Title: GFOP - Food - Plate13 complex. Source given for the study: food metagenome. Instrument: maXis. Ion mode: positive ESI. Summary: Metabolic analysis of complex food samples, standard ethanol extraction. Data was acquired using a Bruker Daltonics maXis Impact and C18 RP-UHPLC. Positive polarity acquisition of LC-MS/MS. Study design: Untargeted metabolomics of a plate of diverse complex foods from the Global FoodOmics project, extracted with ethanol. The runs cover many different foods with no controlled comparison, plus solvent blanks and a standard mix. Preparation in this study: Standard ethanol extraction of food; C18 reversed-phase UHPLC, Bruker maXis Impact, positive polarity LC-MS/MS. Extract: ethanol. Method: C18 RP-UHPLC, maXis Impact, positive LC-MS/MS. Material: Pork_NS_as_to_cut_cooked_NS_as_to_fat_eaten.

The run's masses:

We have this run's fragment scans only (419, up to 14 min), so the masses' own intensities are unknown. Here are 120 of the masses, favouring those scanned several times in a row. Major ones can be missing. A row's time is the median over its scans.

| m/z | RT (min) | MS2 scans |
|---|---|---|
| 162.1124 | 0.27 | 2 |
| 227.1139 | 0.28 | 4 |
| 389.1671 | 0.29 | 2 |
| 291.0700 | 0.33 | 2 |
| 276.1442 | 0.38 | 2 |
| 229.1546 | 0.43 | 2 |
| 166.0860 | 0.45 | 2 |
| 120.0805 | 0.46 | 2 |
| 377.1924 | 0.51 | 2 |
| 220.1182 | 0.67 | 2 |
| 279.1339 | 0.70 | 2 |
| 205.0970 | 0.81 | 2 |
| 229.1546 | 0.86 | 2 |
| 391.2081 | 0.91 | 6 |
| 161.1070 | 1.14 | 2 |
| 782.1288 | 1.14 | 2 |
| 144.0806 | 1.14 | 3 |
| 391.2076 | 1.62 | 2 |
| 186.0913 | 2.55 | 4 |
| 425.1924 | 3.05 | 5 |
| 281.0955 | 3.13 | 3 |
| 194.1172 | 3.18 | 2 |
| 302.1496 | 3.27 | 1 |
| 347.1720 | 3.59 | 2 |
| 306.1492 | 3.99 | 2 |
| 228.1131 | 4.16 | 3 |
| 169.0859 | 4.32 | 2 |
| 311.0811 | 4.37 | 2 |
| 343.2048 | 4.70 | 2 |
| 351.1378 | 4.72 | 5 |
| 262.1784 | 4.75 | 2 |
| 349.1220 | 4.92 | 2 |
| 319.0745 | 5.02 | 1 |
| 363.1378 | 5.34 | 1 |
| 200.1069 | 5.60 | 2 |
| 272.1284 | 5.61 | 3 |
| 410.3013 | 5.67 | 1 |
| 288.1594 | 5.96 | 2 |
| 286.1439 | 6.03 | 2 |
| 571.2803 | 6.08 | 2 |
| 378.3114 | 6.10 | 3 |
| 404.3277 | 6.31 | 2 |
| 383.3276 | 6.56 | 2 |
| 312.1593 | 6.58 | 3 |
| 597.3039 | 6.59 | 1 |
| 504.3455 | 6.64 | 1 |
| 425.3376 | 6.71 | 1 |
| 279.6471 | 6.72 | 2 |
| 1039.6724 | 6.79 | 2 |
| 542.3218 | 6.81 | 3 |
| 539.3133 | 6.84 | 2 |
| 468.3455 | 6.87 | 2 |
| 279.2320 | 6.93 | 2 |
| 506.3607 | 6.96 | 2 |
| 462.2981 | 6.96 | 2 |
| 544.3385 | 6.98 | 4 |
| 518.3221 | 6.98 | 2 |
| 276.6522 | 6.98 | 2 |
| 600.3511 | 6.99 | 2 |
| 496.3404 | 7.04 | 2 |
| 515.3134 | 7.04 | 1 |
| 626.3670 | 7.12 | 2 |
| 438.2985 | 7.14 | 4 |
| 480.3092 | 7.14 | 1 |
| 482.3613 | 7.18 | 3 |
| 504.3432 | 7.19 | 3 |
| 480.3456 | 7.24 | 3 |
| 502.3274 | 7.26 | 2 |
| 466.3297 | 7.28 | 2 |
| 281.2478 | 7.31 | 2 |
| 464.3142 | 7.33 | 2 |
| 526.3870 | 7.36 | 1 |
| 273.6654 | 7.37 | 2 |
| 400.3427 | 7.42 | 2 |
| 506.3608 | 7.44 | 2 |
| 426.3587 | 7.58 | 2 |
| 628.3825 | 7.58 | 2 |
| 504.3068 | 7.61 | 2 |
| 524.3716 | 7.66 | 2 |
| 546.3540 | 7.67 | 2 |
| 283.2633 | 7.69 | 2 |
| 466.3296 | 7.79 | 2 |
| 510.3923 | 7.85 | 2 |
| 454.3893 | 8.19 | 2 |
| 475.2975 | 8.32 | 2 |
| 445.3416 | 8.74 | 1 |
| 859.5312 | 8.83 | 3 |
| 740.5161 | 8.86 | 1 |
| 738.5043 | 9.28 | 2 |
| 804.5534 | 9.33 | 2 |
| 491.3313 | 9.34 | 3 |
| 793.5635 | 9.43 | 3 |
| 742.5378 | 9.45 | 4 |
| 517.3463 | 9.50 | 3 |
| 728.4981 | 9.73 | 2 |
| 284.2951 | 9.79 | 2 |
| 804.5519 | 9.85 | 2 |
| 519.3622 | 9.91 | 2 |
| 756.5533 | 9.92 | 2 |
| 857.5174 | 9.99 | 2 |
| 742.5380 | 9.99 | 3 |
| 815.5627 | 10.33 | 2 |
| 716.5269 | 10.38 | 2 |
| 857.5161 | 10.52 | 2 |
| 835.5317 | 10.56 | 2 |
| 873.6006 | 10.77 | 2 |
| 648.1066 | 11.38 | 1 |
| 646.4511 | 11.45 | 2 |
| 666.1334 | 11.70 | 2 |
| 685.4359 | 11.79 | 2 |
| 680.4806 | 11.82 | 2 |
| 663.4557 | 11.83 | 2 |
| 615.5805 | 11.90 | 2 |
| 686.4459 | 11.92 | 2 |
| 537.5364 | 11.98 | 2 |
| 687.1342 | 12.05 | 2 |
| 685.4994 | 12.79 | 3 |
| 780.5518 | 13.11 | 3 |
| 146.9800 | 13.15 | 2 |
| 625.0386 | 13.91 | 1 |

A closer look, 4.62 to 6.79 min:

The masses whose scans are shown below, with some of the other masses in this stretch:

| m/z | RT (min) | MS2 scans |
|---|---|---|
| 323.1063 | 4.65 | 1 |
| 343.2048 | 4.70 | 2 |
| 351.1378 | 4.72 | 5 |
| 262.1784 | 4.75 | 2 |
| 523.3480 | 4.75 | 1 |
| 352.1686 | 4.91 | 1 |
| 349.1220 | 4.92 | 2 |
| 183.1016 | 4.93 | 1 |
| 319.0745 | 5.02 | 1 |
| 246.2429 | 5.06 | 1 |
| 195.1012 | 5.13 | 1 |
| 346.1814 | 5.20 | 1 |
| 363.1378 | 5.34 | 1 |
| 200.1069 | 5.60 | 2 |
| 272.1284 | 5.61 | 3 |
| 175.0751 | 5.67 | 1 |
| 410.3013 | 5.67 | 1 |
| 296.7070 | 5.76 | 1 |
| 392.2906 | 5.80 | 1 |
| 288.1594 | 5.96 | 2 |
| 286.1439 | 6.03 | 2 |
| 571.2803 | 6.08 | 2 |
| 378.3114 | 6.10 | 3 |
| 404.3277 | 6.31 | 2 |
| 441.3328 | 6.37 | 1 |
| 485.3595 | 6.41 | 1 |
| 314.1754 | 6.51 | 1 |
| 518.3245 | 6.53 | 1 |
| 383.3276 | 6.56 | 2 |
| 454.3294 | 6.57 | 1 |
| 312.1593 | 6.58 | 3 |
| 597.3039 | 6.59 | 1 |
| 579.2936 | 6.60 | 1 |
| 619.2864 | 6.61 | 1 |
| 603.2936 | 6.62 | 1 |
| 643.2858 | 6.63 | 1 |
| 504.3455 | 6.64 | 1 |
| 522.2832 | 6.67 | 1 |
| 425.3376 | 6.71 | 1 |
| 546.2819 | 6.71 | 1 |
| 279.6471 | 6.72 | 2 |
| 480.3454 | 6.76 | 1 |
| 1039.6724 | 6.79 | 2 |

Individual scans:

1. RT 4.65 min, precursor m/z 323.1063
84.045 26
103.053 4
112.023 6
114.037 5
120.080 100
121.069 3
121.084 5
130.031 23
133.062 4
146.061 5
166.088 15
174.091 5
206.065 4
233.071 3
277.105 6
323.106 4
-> Low-mass fragments fit 120.080 C8H10N+, 84.045 C4H6NO+.

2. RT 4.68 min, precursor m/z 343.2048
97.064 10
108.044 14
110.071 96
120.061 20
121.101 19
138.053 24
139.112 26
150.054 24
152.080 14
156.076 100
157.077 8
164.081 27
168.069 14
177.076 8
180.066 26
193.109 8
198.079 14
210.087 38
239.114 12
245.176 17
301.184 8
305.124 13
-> Low-mass fragments fit 139.112 C9H15O+, 121.101 C9H13+.

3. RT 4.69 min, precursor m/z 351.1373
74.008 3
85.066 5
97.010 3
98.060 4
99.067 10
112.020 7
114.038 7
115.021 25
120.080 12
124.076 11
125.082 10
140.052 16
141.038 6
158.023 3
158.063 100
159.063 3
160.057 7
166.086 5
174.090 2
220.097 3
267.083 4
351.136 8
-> Low-mass fragments fit 125.082 C5H9N4+, 120.080 C8H10N+.

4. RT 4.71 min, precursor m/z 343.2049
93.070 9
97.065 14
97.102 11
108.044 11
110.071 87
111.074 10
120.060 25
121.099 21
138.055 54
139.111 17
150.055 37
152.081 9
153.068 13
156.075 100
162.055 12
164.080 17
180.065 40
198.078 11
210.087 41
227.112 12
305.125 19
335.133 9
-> Low-mass fragments fit 138.055 C7H8NO2+, 110.071 C5H8N3+, 108.044 C6H6NO+, 97.102 C7H13+, 97.065 C6H9O+.

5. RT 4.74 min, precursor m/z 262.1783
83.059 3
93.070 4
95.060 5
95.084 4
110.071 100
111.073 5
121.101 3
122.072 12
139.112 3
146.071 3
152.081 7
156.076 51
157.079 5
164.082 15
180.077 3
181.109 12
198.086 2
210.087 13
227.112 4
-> Unassigned.

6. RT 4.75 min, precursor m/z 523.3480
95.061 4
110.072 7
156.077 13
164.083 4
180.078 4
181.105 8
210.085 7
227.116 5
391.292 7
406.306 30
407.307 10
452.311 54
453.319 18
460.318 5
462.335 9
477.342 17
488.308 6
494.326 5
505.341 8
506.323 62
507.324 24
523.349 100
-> Precursor loses CH2O2 to 477.342. Formula candidates: C27H47N4O6+, score 0.56. Top candidate: [M+H]+ of C27H46N4O6. If C27H47N4O6+: fragment formulas: 506.323 C27H44N3O6+, 452.311 C24H42N3O5+.

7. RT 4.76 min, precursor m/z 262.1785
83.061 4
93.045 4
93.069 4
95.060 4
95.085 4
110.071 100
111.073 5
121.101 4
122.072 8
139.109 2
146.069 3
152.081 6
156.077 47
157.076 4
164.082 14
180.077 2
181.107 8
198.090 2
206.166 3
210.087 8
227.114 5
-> No confident match or formula.

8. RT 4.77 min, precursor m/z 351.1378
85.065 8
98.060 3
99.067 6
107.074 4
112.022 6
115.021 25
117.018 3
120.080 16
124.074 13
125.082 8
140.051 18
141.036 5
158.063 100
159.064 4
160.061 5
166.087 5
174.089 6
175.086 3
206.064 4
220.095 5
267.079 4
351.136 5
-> Low-mass fragments fit 125.082 C5H9N4+, 120.080 C8H10N+, 85.065 C5H9O+.

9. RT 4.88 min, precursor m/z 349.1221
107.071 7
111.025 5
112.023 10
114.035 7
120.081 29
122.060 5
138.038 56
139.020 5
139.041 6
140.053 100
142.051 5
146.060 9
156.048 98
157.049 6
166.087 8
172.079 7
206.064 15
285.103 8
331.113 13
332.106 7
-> Low-mass fragments fit 122.060 C7H8NO+, 120.081 C8H10N+.

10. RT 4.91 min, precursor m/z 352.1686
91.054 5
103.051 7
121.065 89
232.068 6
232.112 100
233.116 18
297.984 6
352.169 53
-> Formula candidates: C17H26N3O3S+, score 0.54. Top candidate: [M+H]+ of C17H25N3O3S. If C17H26N3O3S+: fragment formulas: 232.112 C9H18N3O2S+, 121.065 C8H9O+.

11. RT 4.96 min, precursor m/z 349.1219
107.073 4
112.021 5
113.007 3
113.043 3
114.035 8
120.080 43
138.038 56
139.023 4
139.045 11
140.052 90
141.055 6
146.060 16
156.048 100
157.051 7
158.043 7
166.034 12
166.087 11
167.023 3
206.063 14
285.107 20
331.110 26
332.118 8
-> Precursor loses H2O to 331.110. Formula candidates: C17H21N2O4S+, score 0.74. Top candidate: [M+H]+ of C17H20N2O4S. If C17H21N2O4S+: assigned ions: 331.110 C17H19N2O3S+, 156.048 C7H10NOS+, 146.060 C9H8NO+, 140.052 C7H10NS+, 138.038 C7H8NS+, 120.080 C8H10N+.

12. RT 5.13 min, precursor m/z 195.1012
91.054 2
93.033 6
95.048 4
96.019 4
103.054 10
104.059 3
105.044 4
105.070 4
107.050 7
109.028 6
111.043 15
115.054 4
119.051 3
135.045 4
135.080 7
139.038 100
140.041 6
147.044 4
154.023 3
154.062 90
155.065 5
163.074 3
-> Precursor loses C4H8 to 139.038. Peaks explained: 139.038 C7H7O3+, 135.080 C9H11O+, 103.054 C8H7+, 93.033 C6H5O+. Ion formula C11H15O3+; adduct and structure open. Likely class: Phenols.

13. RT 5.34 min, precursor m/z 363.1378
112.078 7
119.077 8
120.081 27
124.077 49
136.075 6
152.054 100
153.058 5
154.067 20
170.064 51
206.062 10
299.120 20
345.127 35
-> Precursor loses H2O to 345.127, CH2O2 + H2O to 299.120. Peaks explained: 345.127 C18H21N2O3S+, 299.120 C17H19N2OS+, 170.064 C8H12NOS+, 120.081 C8H10N+. Best ion formula, uncertain: C18H23N2O4S+.

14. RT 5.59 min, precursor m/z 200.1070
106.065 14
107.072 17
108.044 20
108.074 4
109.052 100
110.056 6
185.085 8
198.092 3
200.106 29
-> Assigned ions: 108.044 C6H6NO+, 106.065 C7H8N+. Tentatively 3-(4-methylanilino)phenol, Cc1ccc(Nc2cccc(O)c2)cc1 or a related isomer (C13H13NO, [M+H]+).

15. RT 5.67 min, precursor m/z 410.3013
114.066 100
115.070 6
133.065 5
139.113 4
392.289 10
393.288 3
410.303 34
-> Peaks explained: 392.289 C22H38N3O3+, 133.065 C9H9O+, 114.066 C4H8N3O+. Best formula C22H39N3O4 as [M+H]+; not identified further.

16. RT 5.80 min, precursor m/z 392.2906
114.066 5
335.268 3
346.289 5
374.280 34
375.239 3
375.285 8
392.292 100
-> Fragments: 374.280 C22H36N3O2+, 335.268 C20H35N2O2+, 114.066 C4H8N3O+. Ion formula C22H38N3O3+; adduct and structure open.

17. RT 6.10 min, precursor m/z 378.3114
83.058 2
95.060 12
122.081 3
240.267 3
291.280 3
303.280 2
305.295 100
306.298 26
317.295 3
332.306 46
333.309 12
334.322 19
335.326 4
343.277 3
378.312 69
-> Fragments: 334.322 C21H40N3+, 332.306 C21H38N3+, 305.295 C20H37N2+, 95.060 C5H7N2+. Ion C22H40N3O2+, likely [M+H]+ of C22H39N3O2; structure open.
Ranked candidates for C22H39N3O2 [M+H]+:
0.19 CCCCCCCCCCCCCCCC1NC(C(=O)O)Cc2[nH]cnc21 (in silico)
0.81 other

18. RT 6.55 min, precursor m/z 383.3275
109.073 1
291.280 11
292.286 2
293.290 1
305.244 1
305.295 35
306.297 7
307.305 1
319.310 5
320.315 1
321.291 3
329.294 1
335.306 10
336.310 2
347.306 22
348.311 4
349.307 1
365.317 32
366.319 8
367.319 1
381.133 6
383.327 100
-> Peaks explained: 365.317 C22H41N2O2+, 347.306 C22H39N2O+, 335.306 C21H39N2O+, 319.310 C21H39N2+, 305.295 C20H37N2+, 291.280 C19H35N2+. Ion C22H43N2O3+, likely [M+H]+ of C22H42N2O3; structure open.

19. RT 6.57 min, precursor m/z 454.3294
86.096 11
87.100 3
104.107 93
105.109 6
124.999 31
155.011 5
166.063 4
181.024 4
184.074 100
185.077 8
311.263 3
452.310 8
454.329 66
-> Assigned product ions: 184.074 C5H15NO4P+, 166.063 C5H13NO3P+, 124.999 C2H6O4P+, 104.107 C5H14NO+, 86.096 C5H12N+. Likely the lipid LPC O-14:0 (C22H48NO6P, [M+H]+).

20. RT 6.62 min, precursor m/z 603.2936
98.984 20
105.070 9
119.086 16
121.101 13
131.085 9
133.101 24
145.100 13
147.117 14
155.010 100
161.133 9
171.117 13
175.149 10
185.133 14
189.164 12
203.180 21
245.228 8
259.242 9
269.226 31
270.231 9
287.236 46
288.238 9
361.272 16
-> Peaks explained: 287.236 C20H31O+, 155.010 C3H8O5P+. Best ion formula, uncertain: C29H48O11P+.

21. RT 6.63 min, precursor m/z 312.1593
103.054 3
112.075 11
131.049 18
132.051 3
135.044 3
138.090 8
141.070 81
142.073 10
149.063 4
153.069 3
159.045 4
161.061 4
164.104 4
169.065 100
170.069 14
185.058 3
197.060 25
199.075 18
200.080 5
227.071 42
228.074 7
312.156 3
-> Assigned ions: 169.065 C12H9O+, 141.070 C11H9+. [M+H]+ of C19H21NO3, probably Piperettine, O=C(C=CC=CC=Cc1ccc2c(c1)OCO2)N1CCCCC1. Likely class: Benzodioxoles.
Ranked candidates for C19H21NO3 [M+H]+:
0.71 Piperettine, O=C(C=CC=CC=Cc1ccc2c(c1)OCO2)N1CCCCC1
0.29 other

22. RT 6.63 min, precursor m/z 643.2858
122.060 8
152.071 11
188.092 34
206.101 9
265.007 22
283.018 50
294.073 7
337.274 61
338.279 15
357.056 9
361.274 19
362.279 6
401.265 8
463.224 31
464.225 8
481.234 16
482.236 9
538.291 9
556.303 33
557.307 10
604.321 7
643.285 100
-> Fragments: 337.274 C21H37O3+, 283.018 C6H13NaO9P+, 265.007 C6H11NaO8P+. Ion C29H49NaO12P+, likely [M+Na]+ of C29H49O12P; structure open.

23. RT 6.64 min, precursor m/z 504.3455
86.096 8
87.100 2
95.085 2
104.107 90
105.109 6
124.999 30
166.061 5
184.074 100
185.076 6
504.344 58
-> Assigned ions: 184.074 C5H15NO4P+, 124.999 C2H6O4P+, 104.107 C5H14NO+. A weak lead: LPC O-18:3, C26H50NO6P, [M+H]+.

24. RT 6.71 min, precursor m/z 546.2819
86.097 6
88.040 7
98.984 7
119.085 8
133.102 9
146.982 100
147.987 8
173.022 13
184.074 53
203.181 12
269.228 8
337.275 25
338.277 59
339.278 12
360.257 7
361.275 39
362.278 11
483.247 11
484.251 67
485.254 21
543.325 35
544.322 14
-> Low-mass fragments fit 119.085 C9H11+, 88.040 C3H6NO2+, 86.097 C5H12N+.

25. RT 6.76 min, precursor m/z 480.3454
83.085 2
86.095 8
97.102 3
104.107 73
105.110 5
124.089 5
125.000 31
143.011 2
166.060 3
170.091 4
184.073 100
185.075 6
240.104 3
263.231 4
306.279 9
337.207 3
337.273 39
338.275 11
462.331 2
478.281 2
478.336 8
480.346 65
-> Peaks explained: 337.273 C21H37O3+, 184.073 C5H15NO4P+, 104.107 C5H14NO+. Ion C24H51NO6P+, likely [M+H]+ of C24H50NO6P; structure open. Likely class: Glycerophospholipids.

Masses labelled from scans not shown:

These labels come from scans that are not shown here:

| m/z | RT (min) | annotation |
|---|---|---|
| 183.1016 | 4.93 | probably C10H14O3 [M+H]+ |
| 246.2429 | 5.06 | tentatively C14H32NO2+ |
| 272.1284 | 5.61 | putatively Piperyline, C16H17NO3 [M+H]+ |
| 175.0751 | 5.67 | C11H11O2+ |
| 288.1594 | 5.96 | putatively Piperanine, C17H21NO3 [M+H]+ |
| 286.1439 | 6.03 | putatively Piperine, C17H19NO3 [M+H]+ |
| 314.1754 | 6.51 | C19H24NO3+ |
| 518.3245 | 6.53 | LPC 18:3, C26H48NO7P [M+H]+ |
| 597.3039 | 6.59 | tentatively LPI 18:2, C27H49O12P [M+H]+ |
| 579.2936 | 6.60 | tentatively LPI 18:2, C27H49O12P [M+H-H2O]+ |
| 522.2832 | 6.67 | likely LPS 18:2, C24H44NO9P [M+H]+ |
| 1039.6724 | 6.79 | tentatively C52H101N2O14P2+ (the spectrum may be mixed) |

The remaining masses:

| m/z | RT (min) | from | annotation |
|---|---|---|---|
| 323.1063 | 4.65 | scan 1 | unknown |
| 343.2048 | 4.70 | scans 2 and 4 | unknown |
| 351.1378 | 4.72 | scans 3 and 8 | unknown |
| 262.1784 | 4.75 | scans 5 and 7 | unknown |
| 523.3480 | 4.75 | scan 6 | unknown |
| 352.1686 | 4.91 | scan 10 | unknown |
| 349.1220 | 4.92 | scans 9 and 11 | unknown |
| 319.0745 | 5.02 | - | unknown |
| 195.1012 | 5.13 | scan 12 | C11H15O3+ |
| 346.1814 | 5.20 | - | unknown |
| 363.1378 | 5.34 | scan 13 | tentatively C18H23N2O4S+ |
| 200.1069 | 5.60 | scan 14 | tentatively 3-(4-methylanilino)phenol or an isomer, C13H13NO [M+H]+ |
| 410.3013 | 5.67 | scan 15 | probably C22H39N3O4 [M+H]+ |
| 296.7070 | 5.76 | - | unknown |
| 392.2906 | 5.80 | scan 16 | C22H38N3O3+ |
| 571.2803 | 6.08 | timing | probably [2M+H]+ of the molecule that gives 286.1439 (putatively Piperine) |
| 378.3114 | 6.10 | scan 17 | probably C22H39N3O2 [M+H]+ |
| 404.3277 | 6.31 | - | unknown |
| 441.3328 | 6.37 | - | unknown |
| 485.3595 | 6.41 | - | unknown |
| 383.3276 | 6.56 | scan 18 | probably C22H42N2O3 [M+H]+ |
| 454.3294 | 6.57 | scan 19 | likely LPC O-14:0, C22H48NO6P [M+H]+ |
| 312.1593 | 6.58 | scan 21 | likely Piperettine, C19H21NO3 [M+H]+ |
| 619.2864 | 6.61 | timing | probably [M+Na]+ of the molecule that gives 597.3039 (tentatively LPI 18:2) |
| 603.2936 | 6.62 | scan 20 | tentatively C29H48O11P+ |
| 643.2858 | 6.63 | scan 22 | probably C29H49O12P [M+Na]+ |
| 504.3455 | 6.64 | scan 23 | tentatively LPC O-18:3, C26H50NO6P [M+H]+ |
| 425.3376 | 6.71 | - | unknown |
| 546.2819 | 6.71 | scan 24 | unknown |
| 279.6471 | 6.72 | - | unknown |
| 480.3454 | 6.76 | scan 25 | probably C24H50NO6P [M+H]+ |

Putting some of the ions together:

- At 6.03 min, 2 masses probably come from one molecule, putatively Piperine (C17H19NO3): 286.1439 [M+H]+ and 571.2803 [2M+H]+.
- At 6.59 min, 2 masses probably come from one molecule, tentatively LPI 18:2 (C27H49O12P): 597.3039 [M+H]+ and 619.2864 [M+Na]+.